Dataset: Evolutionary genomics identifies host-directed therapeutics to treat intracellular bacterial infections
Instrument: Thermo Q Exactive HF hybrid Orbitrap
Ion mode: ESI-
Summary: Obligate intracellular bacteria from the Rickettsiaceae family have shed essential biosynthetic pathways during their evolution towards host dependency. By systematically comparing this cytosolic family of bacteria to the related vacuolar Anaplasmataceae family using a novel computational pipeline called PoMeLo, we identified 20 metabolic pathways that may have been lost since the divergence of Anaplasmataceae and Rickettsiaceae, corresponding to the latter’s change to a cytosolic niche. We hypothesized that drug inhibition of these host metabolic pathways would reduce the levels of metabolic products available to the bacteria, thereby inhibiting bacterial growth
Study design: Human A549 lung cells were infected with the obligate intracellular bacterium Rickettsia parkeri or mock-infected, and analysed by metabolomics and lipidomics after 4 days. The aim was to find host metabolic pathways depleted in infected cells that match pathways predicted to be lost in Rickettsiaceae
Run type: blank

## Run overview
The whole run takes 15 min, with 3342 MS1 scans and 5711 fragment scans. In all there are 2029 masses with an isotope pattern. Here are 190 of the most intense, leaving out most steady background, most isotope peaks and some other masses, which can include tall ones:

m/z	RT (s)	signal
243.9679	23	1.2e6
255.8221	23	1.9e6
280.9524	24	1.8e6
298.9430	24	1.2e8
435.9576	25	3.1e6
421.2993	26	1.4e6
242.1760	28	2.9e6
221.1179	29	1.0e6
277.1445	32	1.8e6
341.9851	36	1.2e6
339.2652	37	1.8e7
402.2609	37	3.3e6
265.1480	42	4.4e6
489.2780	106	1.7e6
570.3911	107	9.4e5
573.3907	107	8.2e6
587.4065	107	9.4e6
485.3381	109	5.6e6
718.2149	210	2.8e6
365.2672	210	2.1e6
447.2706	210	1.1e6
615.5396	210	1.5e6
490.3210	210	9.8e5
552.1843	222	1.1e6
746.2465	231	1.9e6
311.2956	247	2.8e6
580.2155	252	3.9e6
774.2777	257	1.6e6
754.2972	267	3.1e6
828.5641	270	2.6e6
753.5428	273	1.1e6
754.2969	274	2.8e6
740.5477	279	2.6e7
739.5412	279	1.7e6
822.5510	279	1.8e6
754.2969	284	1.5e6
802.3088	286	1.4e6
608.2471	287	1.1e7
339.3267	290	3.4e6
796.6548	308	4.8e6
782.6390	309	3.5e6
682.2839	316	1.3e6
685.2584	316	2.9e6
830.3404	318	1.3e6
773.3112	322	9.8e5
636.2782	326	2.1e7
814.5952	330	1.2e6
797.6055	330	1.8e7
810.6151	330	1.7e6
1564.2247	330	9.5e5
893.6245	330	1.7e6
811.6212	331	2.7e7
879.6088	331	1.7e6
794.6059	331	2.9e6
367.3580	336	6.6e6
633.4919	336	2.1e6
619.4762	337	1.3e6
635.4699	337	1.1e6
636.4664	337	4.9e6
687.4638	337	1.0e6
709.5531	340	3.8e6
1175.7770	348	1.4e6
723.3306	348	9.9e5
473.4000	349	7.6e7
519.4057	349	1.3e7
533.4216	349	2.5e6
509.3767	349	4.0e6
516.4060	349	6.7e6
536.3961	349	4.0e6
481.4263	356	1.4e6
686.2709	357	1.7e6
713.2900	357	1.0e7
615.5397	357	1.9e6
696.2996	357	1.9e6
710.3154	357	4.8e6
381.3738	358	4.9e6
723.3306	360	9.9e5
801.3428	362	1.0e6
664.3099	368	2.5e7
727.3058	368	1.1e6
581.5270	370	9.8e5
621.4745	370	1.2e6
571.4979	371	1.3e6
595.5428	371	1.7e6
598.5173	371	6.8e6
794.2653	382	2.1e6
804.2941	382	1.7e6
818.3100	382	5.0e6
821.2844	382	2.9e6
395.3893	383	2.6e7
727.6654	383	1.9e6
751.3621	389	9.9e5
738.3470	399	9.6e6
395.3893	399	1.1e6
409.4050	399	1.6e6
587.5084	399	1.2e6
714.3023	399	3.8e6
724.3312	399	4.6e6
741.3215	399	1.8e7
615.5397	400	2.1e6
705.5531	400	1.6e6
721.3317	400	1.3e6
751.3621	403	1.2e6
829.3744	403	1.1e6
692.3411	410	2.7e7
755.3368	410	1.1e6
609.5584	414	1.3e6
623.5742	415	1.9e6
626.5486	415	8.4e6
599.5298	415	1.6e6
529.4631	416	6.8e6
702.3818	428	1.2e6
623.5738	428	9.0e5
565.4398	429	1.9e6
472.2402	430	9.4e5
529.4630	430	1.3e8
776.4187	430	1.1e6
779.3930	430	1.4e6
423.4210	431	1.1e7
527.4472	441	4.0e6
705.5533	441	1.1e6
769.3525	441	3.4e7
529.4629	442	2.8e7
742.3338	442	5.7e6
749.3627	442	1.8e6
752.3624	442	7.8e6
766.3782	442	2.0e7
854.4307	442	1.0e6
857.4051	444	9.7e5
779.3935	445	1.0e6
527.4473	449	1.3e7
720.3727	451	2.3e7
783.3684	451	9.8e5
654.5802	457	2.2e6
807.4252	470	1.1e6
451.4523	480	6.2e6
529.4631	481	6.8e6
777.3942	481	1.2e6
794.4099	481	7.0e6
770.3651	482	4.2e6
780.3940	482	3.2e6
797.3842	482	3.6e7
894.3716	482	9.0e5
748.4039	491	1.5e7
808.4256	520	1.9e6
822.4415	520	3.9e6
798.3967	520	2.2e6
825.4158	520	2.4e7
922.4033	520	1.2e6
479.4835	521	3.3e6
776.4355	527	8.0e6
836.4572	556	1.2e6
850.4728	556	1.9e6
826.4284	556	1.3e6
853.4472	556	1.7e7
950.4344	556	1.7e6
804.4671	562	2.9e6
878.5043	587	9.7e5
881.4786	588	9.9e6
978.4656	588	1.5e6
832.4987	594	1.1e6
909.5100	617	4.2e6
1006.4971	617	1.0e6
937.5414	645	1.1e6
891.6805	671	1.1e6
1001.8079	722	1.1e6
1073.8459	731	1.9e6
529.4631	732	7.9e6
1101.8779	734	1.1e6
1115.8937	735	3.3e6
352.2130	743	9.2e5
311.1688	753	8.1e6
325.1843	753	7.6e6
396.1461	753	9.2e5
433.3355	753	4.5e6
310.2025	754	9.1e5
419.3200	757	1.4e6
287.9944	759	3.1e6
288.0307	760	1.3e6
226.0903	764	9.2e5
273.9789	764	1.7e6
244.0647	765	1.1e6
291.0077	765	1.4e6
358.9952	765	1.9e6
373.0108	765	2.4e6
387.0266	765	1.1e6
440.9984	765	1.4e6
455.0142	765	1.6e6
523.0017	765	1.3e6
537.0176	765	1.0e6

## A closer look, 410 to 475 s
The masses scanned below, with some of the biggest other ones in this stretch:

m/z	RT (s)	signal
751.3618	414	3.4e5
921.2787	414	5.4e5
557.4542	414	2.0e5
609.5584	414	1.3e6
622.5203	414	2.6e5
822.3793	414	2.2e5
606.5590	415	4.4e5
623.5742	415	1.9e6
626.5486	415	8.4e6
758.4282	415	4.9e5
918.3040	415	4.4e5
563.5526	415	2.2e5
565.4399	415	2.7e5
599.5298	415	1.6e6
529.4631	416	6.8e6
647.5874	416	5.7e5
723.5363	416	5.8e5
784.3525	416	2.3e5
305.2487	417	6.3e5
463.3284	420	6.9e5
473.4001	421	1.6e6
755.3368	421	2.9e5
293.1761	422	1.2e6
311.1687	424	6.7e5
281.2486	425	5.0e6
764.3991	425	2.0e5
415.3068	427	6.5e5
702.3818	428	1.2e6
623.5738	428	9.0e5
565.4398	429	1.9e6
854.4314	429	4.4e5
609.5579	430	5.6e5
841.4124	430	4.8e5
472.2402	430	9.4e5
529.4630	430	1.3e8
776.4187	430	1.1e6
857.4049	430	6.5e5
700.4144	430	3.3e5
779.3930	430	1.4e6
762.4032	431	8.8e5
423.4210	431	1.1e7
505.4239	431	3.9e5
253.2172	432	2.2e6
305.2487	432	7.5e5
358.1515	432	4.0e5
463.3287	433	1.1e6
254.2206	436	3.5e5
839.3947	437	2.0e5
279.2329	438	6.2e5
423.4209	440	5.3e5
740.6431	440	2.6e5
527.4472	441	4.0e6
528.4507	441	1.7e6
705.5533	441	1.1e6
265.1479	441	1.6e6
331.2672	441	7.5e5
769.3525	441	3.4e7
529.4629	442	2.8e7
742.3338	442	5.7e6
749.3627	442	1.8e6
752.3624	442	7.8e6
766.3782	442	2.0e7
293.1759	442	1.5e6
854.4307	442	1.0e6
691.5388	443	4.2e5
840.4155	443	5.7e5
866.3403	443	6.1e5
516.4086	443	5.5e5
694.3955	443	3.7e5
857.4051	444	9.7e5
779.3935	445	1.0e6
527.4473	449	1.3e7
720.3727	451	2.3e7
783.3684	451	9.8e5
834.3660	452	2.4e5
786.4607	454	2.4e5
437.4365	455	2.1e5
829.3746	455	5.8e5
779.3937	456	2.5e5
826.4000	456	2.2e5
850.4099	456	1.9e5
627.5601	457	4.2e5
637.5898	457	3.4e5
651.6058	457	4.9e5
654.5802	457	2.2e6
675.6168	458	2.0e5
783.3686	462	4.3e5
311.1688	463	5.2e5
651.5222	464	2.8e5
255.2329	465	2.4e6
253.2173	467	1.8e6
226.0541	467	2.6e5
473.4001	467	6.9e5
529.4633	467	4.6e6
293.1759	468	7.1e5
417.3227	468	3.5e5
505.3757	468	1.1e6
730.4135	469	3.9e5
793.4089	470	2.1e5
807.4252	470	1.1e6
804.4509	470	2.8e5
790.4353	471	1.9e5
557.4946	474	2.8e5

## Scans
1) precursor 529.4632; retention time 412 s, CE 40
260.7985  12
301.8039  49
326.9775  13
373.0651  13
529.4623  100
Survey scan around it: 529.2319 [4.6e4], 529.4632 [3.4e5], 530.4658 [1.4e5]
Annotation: Best ion formula, uncertain: C35H61O3-. A better scan would help confirm this.

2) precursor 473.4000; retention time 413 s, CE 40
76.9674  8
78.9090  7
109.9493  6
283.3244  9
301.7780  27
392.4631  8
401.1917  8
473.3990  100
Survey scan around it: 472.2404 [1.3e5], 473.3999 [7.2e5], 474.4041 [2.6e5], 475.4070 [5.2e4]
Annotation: Best ion formula, uncertain: C31H53O3-. A better scan would help confirm this.

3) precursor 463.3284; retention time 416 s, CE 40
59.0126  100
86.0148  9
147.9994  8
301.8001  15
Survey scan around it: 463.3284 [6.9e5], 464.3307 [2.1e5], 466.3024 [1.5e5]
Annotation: Best ion formula, uncertain: C24H47O8-. A better scan would help confirm this.

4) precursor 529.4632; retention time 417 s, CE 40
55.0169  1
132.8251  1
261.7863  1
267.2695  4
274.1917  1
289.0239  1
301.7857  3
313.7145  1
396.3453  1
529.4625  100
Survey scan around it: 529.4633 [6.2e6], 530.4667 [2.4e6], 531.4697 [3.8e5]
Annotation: Best ion formula, uncertain: C35H61O3-. A better scan would help confirm this.

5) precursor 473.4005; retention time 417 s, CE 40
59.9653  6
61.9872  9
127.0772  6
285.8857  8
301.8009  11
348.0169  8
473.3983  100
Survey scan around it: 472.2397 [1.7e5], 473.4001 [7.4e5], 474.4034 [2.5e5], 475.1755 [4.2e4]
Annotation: Best ion formula, uncertain: C31H53O3-. A better scan would help confirm this.

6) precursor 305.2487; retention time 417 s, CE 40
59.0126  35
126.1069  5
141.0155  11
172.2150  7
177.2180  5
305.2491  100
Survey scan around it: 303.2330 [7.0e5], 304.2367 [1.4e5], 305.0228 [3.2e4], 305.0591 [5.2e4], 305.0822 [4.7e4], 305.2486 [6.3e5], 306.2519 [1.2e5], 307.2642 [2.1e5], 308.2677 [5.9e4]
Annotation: Composition C20H33O2-; not identified further.

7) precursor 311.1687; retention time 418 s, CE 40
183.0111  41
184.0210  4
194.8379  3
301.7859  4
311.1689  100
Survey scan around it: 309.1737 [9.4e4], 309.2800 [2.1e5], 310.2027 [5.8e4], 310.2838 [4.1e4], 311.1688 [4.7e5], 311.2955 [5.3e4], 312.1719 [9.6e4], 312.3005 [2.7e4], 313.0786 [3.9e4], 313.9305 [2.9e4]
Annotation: Composition C17H27O3S-; not identified further. A better scan would help confirm this.

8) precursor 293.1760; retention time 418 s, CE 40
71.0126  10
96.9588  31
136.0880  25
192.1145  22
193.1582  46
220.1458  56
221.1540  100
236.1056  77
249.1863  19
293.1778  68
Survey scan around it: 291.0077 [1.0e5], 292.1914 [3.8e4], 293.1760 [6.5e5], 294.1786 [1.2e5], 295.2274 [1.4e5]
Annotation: Mass differences fit CO2 to 249.1863. No confident formula. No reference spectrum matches.

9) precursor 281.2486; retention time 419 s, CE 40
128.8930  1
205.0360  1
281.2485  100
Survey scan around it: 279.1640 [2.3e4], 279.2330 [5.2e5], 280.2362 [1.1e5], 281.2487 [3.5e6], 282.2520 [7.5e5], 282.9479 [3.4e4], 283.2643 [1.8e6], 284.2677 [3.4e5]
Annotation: Best ion formula, uncertain: C18H33O2-. A better scan would help confirm this.

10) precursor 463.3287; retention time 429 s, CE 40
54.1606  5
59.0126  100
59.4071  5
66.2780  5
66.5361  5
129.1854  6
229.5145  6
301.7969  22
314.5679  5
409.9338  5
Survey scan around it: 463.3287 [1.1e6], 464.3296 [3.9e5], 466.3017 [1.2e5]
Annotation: Best ion formula, uncertain: C24H47O8-. A better scan would help confirm this.

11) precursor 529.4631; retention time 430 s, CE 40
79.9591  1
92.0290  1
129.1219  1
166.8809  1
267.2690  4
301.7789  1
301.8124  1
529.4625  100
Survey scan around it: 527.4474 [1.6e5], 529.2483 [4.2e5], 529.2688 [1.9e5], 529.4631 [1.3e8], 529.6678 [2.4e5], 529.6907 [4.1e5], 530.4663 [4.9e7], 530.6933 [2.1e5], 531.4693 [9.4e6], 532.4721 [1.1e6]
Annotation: Best ion formula, uncertain: C35H61O3-.

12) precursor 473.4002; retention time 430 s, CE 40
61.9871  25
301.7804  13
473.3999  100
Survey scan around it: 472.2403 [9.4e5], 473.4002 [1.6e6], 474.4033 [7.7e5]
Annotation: Best ion formula, uncertain: C31H53O3-. A better scan would help confirm this.

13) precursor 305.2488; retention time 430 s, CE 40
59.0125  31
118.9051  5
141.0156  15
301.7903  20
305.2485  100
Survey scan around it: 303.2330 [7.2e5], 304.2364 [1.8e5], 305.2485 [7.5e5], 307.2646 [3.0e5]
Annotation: Ion C20H33O2-, likely [M-H]- of C20H34O2; structure open.

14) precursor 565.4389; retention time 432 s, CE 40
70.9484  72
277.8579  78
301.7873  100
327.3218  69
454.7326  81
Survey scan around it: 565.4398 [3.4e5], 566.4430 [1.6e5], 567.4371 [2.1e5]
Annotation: Best ion formula, uncertain: C35H62ClO3-. Another ion of the same compound would help confirm this. Much of the strong signal is not assigned to this ion.

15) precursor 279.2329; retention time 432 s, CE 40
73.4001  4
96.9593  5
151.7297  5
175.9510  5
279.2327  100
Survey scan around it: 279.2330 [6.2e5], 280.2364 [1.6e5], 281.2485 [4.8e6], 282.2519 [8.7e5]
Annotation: Best ion formula, uncertain: C18H31O2-. A better scan would help confirm this.

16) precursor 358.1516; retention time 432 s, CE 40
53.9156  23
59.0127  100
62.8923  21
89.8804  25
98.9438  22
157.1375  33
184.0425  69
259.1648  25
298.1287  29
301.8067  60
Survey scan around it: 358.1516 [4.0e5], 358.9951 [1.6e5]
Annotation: Best ion formula, uncertain: C16H24NO8-. Much of the strong signal is not assigned to this ion.

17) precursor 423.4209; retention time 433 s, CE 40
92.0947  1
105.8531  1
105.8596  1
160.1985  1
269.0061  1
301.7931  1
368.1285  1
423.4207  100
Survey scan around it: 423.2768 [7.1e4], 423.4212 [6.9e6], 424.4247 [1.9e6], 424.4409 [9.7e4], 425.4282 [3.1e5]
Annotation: Best ion formula, uncertain: C28H55O2-.

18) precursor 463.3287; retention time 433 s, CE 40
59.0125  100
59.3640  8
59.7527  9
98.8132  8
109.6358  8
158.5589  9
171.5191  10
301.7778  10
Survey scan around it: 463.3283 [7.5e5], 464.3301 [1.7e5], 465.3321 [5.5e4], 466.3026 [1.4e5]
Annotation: Best ion formula, uncertain: C24H47O8-. A better scan would help confirm this.

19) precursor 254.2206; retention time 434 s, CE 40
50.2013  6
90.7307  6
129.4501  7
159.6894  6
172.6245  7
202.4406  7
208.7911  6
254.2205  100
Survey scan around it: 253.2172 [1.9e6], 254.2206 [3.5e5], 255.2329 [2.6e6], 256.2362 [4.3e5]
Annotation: Composition C16H29O2-; not identified further. What was isolated is the M+1 isotope of that ion.

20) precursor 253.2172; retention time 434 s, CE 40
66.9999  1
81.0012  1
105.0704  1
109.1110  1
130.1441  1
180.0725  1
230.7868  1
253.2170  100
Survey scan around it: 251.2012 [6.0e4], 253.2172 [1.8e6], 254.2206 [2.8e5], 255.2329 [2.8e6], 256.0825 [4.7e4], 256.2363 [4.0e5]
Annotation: Composition C16H29O2-; not identified further.

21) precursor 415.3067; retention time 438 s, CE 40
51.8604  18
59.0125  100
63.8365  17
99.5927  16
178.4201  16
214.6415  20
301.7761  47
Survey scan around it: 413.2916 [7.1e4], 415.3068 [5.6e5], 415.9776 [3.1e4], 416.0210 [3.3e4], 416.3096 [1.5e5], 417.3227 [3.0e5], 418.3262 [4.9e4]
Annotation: Best ion formula, uncertain: C23H43O6-. A better scan would help confirm this. Much of the strong signal is not assigned to this ion.

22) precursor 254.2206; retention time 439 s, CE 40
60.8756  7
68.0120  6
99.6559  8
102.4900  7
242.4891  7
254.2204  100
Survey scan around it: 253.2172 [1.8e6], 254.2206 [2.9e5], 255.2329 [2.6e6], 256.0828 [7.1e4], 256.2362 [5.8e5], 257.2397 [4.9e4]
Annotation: Composition C16H29O2-; not identified further. What was isolated is the M+1 isotope of that ion.

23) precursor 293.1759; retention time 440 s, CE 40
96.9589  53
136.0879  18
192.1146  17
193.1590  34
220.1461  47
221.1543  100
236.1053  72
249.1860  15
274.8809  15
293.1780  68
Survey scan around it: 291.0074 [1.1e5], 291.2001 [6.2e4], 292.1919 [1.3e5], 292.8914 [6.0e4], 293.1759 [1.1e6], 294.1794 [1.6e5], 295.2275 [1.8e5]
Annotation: Mass differences fit CO2 to 249.1860. No confident formula. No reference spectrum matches.

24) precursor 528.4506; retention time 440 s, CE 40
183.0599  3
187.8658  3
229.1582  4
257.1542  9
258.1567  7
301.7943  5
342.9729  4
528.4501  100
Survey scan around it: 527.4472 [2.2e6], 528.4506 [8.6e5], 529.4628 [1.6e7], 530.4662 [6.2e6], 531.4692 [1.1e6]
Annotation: Best ion formula, uncertain: C35H59O3-. What was isolated is the M+1 isotope of that ion.

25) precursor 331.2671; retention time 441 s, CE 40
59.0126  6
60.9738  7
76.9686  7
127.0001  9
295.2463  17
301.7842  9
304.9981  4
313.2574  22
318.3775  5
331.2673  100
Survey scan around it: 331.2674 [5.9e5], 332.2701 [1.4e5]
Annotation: Mass differences fit H2O to 313.2574, 2 H2O to 295.2463. No confident formula. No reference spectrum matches.

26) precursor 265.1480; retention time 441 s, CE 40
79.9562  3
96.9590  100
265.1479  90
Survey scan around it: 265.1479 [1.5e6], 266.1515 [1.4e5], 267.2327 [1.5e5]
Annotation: Best ion formula, uncertain: C12H25O4S-.

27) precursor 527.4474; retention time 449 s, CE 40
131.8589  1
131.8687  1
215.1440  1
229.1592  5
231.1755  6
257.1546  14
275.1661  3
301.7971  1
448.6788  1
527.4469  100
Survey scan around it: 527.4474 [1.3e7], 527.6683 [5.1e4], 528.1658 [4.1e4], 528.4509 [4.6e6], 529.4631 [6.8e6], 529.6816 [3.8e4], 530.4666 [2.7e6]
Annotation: Ion C35H59O3-, likely [M-H]- of C35H60O3; structure open. Estimated probability 0.98.
Possible structures for C35H60O3 [M-H]- (probability):
- CCCCCCCCCCCCCCCCCCOC(=O)C=Cc1cc(C(C)(C)C)c(O)c(C(C)(C)C)c1: 23%
- CCCCCCCCCCCCCCCCCCOC(=O)C=Cc1cc(C(C)(C)C)cc(C(C)(C)C)c1O: 8%
- octadecyl 2-(3,5-ditert-butyl-2-hydroxyphenyl)prop-2-enoate, C=C(C(=O)OCCCCCCCCCCCCCCCCCC)c1cc(C(C)(C)C)cc(C(C)(C)C)c1O: 3%
- not listed: 66%
Peak assignments:
- 527.4469: C35H59O3- precursor
- 275.1661: C17H23O3-
- 257.1546: C17H21O2-
- 231.1755: C16H23O-
- 229.1592: C16H21O-
- 215.1440: C15H19O-

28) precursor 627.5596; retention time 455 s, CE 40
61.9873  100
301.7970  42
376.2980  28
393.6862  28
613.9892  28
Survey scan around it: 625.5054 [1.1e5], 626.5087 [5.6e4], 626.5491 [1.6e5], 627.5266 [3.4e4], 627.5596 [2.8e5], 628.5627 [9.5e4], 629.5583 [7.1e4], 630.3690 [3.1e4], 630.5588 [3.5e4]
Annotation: Likely inorganic or metal-containing ion. Estimated probability 0.65.

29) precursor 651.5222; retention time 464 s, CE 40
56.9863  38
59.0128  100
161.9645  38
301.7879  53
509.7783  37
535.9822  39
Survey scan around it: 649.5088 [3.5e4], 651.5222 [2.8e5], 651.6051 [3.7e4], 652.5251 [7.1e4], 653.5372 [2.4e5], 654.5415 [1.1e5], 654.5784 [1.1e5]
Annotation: Likely inorganic or metal-containing ion. Estimated probability 0.65.

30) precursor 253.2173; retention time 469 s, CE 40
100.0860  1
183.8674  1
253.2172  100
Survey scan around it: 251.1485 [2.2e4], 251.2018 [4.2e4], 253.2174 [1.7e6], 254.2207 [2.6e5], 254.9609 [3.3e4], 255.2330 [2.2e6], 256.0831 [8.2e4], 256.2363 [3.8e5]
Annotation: Best ion formula, uncertain: C16H29O2-. A better scan would help confirm this.

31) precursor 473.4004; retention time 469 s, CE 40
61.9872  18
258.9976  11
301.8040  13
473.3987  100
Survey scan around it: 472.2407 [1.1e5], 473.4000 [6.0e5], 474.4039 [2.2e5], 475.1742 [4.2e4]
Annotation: Best ion formula, uncertain: C31H53O3-. A better scan would help confirm this.

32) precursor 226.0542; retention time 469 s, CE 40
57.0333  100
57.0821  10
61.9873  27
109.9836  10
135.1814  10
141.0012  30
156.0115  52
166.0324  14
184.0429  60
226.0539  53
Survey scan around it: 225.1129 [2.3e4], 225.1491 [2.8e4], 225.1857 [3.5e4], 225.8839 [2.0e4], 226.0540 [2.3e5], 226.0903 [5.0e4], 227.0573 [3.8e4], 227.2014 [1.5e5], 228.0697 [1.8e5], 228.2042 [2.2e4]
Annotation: Best ion formula, uncertain: C10H12NO3S-. The call may need more than this one scan. Estimated probability 0.75.
Peak assignments:
- 226.0539: C10H12NO3S- precursor
- 184.0429: C8H10NO2S- loss of C2H2O
- 166.0324: C8H8NOS- loss of C2H4O2
- 156.0115: C6H6NO2S- loss of C4H6O
- 141.0012: C6H5O2S- loss of C4H7NO

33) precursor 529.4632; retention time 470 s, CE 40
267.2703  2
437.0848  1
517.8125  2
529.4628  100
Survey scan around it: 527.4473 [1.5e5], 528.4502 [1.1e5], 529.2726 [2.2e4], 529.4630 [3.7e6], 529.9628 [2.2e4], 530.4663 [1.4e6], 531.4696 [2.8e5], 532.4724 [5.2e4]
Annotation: Best ion formula, uncertain: C35H61O3-.

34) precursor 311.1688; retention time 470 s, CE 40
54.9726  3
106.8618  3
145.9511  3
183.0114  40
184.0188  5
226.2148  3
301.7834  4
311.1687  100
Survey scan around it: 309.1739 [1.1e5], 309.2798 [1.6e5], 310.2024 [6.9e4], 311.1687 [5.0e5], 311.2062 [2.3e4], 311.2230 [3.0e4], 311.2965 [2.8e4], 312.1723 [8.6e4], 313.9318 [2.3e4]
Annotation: Tentatively C11-LAS, CCCCCCC(CCCC)c1ccc(S(=O)(=O)O)cc1 or a related isomer (C17H28O3S, [M-H]-). A better scan would help confirm this. Estimated probability 0.67.
Possible structures for C17H28O3S [M-H]- (probability):
- C11-LAS, CCCCCCC(CCCC)c1ccc(S(=O)(=O)O)cc1: 20%
- 4-undecan-3-ylbenzenesulfonic acid, CCCCCCCCC(CC)c1ccc(S(=O)(=O)O)cc1: 12%
- 4-undecylbenzenesulfonic acid, CCCCCCCCCCCc1ccc(S(=O)(=O)O)cc1: 3%
- not listed: 65%
Peak assignments:
- 311.1687: C17H27O3S- precursor
- 183.0114: C8H7O3S- loss of C9H20

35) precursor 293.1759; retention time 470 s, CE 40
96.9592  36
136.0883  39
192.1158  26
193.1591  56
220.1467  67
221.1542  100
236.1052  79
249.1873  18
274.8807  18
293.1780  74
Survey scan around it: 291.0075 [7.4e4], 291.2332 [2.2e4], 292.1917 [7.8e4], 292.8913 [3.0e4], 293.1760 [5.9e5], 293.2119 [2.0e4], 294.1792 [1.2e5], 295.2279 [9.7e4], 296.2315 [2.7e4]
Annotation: Mass differences fit CO2 to 249.1873. Tentative formulas, best first: C17H25O4- 0.91. If C17H25O4-: fragment formulas: 221.1542 C14H21O2-, 193.1591 C13H21O-. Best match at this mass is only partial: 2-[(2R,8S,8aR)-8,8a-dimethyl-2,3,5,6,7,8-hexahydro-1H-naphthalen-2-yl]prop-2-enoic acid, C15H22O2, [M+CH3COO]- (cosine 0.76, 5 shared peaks).

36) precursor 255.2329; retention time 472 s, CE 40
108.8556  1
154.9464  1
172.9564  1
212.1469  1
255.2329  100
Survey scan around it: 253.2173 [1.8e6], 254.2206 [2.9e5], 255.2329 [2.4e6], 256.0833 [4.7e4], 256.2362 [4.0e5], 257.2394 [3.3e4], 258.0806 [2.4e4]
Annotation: Best ion formula, uncertain: C16H31O2-.

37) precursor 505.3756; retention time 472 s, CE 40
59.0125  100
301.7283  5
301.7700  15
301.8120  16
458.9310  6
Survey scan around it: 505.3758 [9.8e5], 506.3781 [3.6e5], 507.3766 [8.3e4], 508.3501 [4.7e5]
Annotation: Best ion formula, uncertain: C27H53O8-. A better scan would help confirm this.

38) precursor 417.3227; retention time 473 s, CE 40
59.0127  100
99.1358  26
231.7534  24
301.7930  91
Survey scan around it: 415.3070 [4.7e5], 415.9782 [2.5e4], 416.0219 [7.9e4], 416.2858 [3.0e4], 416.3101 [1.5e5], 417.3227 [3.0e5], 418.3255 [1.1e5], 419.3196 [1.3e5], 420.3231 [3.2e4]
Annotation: Best ion formula, uncertain: C23H45O6-. Another ion of the same compound would help confirm this. Much of the strong signal is not assigned to this ion.

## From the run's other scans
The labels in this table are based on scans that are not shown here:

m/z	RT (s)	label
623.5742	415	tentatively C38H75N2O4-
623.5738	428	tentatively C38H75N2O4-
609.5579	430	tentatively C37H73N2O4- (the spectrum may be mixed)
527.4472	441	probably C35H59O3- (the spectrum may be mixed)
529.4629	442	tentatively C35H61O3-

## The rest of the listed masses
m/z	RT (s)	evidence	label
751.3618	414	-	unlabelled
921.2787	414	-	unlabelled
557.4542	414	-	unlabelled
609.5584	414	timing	probably [M+HCOO]- of the molecule that gives 623.5742 (tentatively C36H72N2O2)
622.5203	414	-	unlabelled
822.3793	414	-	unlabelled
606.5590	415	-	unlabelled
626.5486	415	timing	probably [M+NO3]- of the molecule that gives 623.5742 (tentatively C36H72N2O2)
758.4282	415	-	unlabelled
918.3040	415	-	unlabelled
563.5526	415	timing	probably [M-H]- of the molecule that gives 623.5742 (tentatively C36H72N2O2)
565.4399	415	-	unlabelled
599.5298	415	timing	probably [M+Cl]- of the molecule that gives 623.5742 (tentatively C36H72N2O2)
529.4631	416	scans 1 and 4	tentatively C35H61O3-
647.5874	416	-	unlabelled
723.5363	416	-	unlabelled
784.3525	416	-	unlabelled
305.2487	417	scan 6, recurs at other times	probably C20H33O2- (perhaps background, or a peak's tail)
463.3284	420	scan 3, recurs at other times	tentatively C24H47O8- (perhaps background, or a peak's tail)
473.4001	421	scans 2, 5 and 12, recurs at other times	tentatively C31H53O3- (perhaps background, or a peak's tail)
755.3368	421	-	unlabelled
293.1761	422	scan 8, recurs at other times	unlabelled (perhaps background, or a peak's tail)
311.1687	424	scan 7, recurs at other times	probably C17H27O3S- (perhaps background, or a peak's tail)
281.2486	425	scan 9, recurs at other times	tentatively C18H33O2- (perhaps background, or a peak's tail)
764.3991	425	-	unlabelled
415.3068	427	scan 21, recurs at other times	tentatively C23H43O6- (the spectrum may be mixed) (perhaps background, or a peak's tail)
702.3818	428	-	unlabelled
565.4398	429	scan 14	tentatively C35H62ClO3- (the spectrum may be mixed)
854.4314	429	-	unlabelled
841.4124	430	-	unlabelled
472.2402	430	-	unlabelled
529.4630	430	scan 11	tentatively C35H61O3-
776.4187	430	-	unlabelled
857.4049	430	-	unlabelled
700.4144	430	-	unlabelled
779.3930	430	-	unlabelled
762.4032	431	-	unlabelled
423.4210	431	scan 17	tentatively C28H55O2-
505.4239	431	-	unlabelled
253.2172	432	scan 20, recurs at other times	probably C16H29O2- (perhaps background, or a peak's tail)
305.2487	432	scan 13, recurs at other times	probably C20H34O2 [M-H]- (perhaps background, or a peak's tail)
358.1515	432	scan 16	tentatively C16H24NO8- (the spectrum may be mixed)
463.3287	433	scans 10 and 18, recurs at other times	tentatively C24H47O8- (perhaps background, or a peak's tail)
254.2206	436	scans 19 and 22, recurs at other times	perhaps an isotope peak of C16H29O2- (perhaps background, or a peak's tail)
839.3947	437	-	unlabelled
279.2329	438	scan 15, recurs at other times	tentatively C18H31O2- (perhaps background, or a peak's tail)
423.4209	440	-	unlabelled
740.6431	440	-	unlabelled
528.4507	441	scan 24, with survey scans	probably an isotope peak of 527.4472
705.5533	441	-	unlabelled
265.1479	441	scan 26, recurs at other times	tentatively C12H25O4S- (perhaps background, or a peak's tail)
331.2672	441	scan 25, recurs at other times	unlabelled (perhaps background, or a peak's tail)
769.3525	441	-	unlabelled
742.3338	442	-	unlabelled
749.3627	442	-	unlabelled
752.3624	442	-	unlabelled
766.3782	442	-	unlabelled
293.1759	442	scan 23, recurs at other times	unlabelled (perhaps background, or a peak's tail)
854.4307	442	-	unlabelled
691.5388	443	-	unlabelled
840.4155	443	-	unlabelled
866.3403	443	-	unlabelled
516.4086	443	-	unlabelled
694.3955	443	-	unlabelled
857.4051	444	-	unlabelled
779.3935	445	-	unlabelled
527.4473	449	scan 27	probably C35H60O3 [M-H]-
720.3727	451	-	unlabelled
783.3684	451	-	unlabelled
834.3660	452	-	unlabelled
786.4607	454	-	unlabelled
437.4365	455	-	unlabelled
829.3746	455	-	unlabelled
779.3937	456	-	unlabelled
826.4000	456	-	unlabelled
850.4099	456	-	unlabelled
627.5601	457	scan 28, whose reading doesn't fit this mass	unlabelled
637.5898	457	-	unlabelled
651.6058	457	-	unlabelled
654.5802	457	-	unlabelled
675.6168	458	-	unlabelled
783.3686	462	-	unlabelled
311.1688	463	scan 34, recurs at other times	tentatively C11-LAS or an isomer, C17H28O3S [M-H]-, usually a lab contaminant (perhaps background, or a peak's tail)
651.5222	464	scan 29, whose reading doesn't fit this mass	unlabelled
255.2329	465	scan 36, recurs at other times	tentatively C16H31O2- (perhaps background, or a peak's tail)
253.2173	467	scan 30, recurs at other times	tentatively C16H29O2- (perhaps background, or a peak's tail)
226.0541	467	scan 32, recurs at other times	tentatively C10H12NO3S- (perhaps background, or a peak's tail)
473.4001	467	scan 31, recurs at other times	tentatively C31H53O3- (perhaps background, or a peak's tail)
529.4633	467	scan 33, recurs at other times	tentatively C35H61O3- (perhaps background, or a peak's tail)
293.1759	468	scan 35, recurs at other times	unlabelled (perhaps background, or a peak's tail)
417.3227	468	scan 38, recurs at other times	tentatively C23H45O6- (the spectrum may be mixed) (perhaps background, or a peak's tail)
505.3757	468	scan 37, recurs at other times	tentatively C27H53O8- (perhaps background, or a peak's tail)
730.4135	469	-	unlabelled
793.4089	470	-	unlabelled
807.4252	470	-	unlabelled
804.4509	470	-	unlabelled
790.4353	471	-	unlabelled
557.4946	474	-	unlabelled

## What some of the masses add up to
- At 415 s, 5 masses probably come from one molecule, C36H72N2O2: 623.5742 [M+CH3COO]-, 563.5526 [M-H]-, 609.5584 [M+HCOO]-, 599.5298 [M+Cl]- and 626.5486 [M+NO3]-.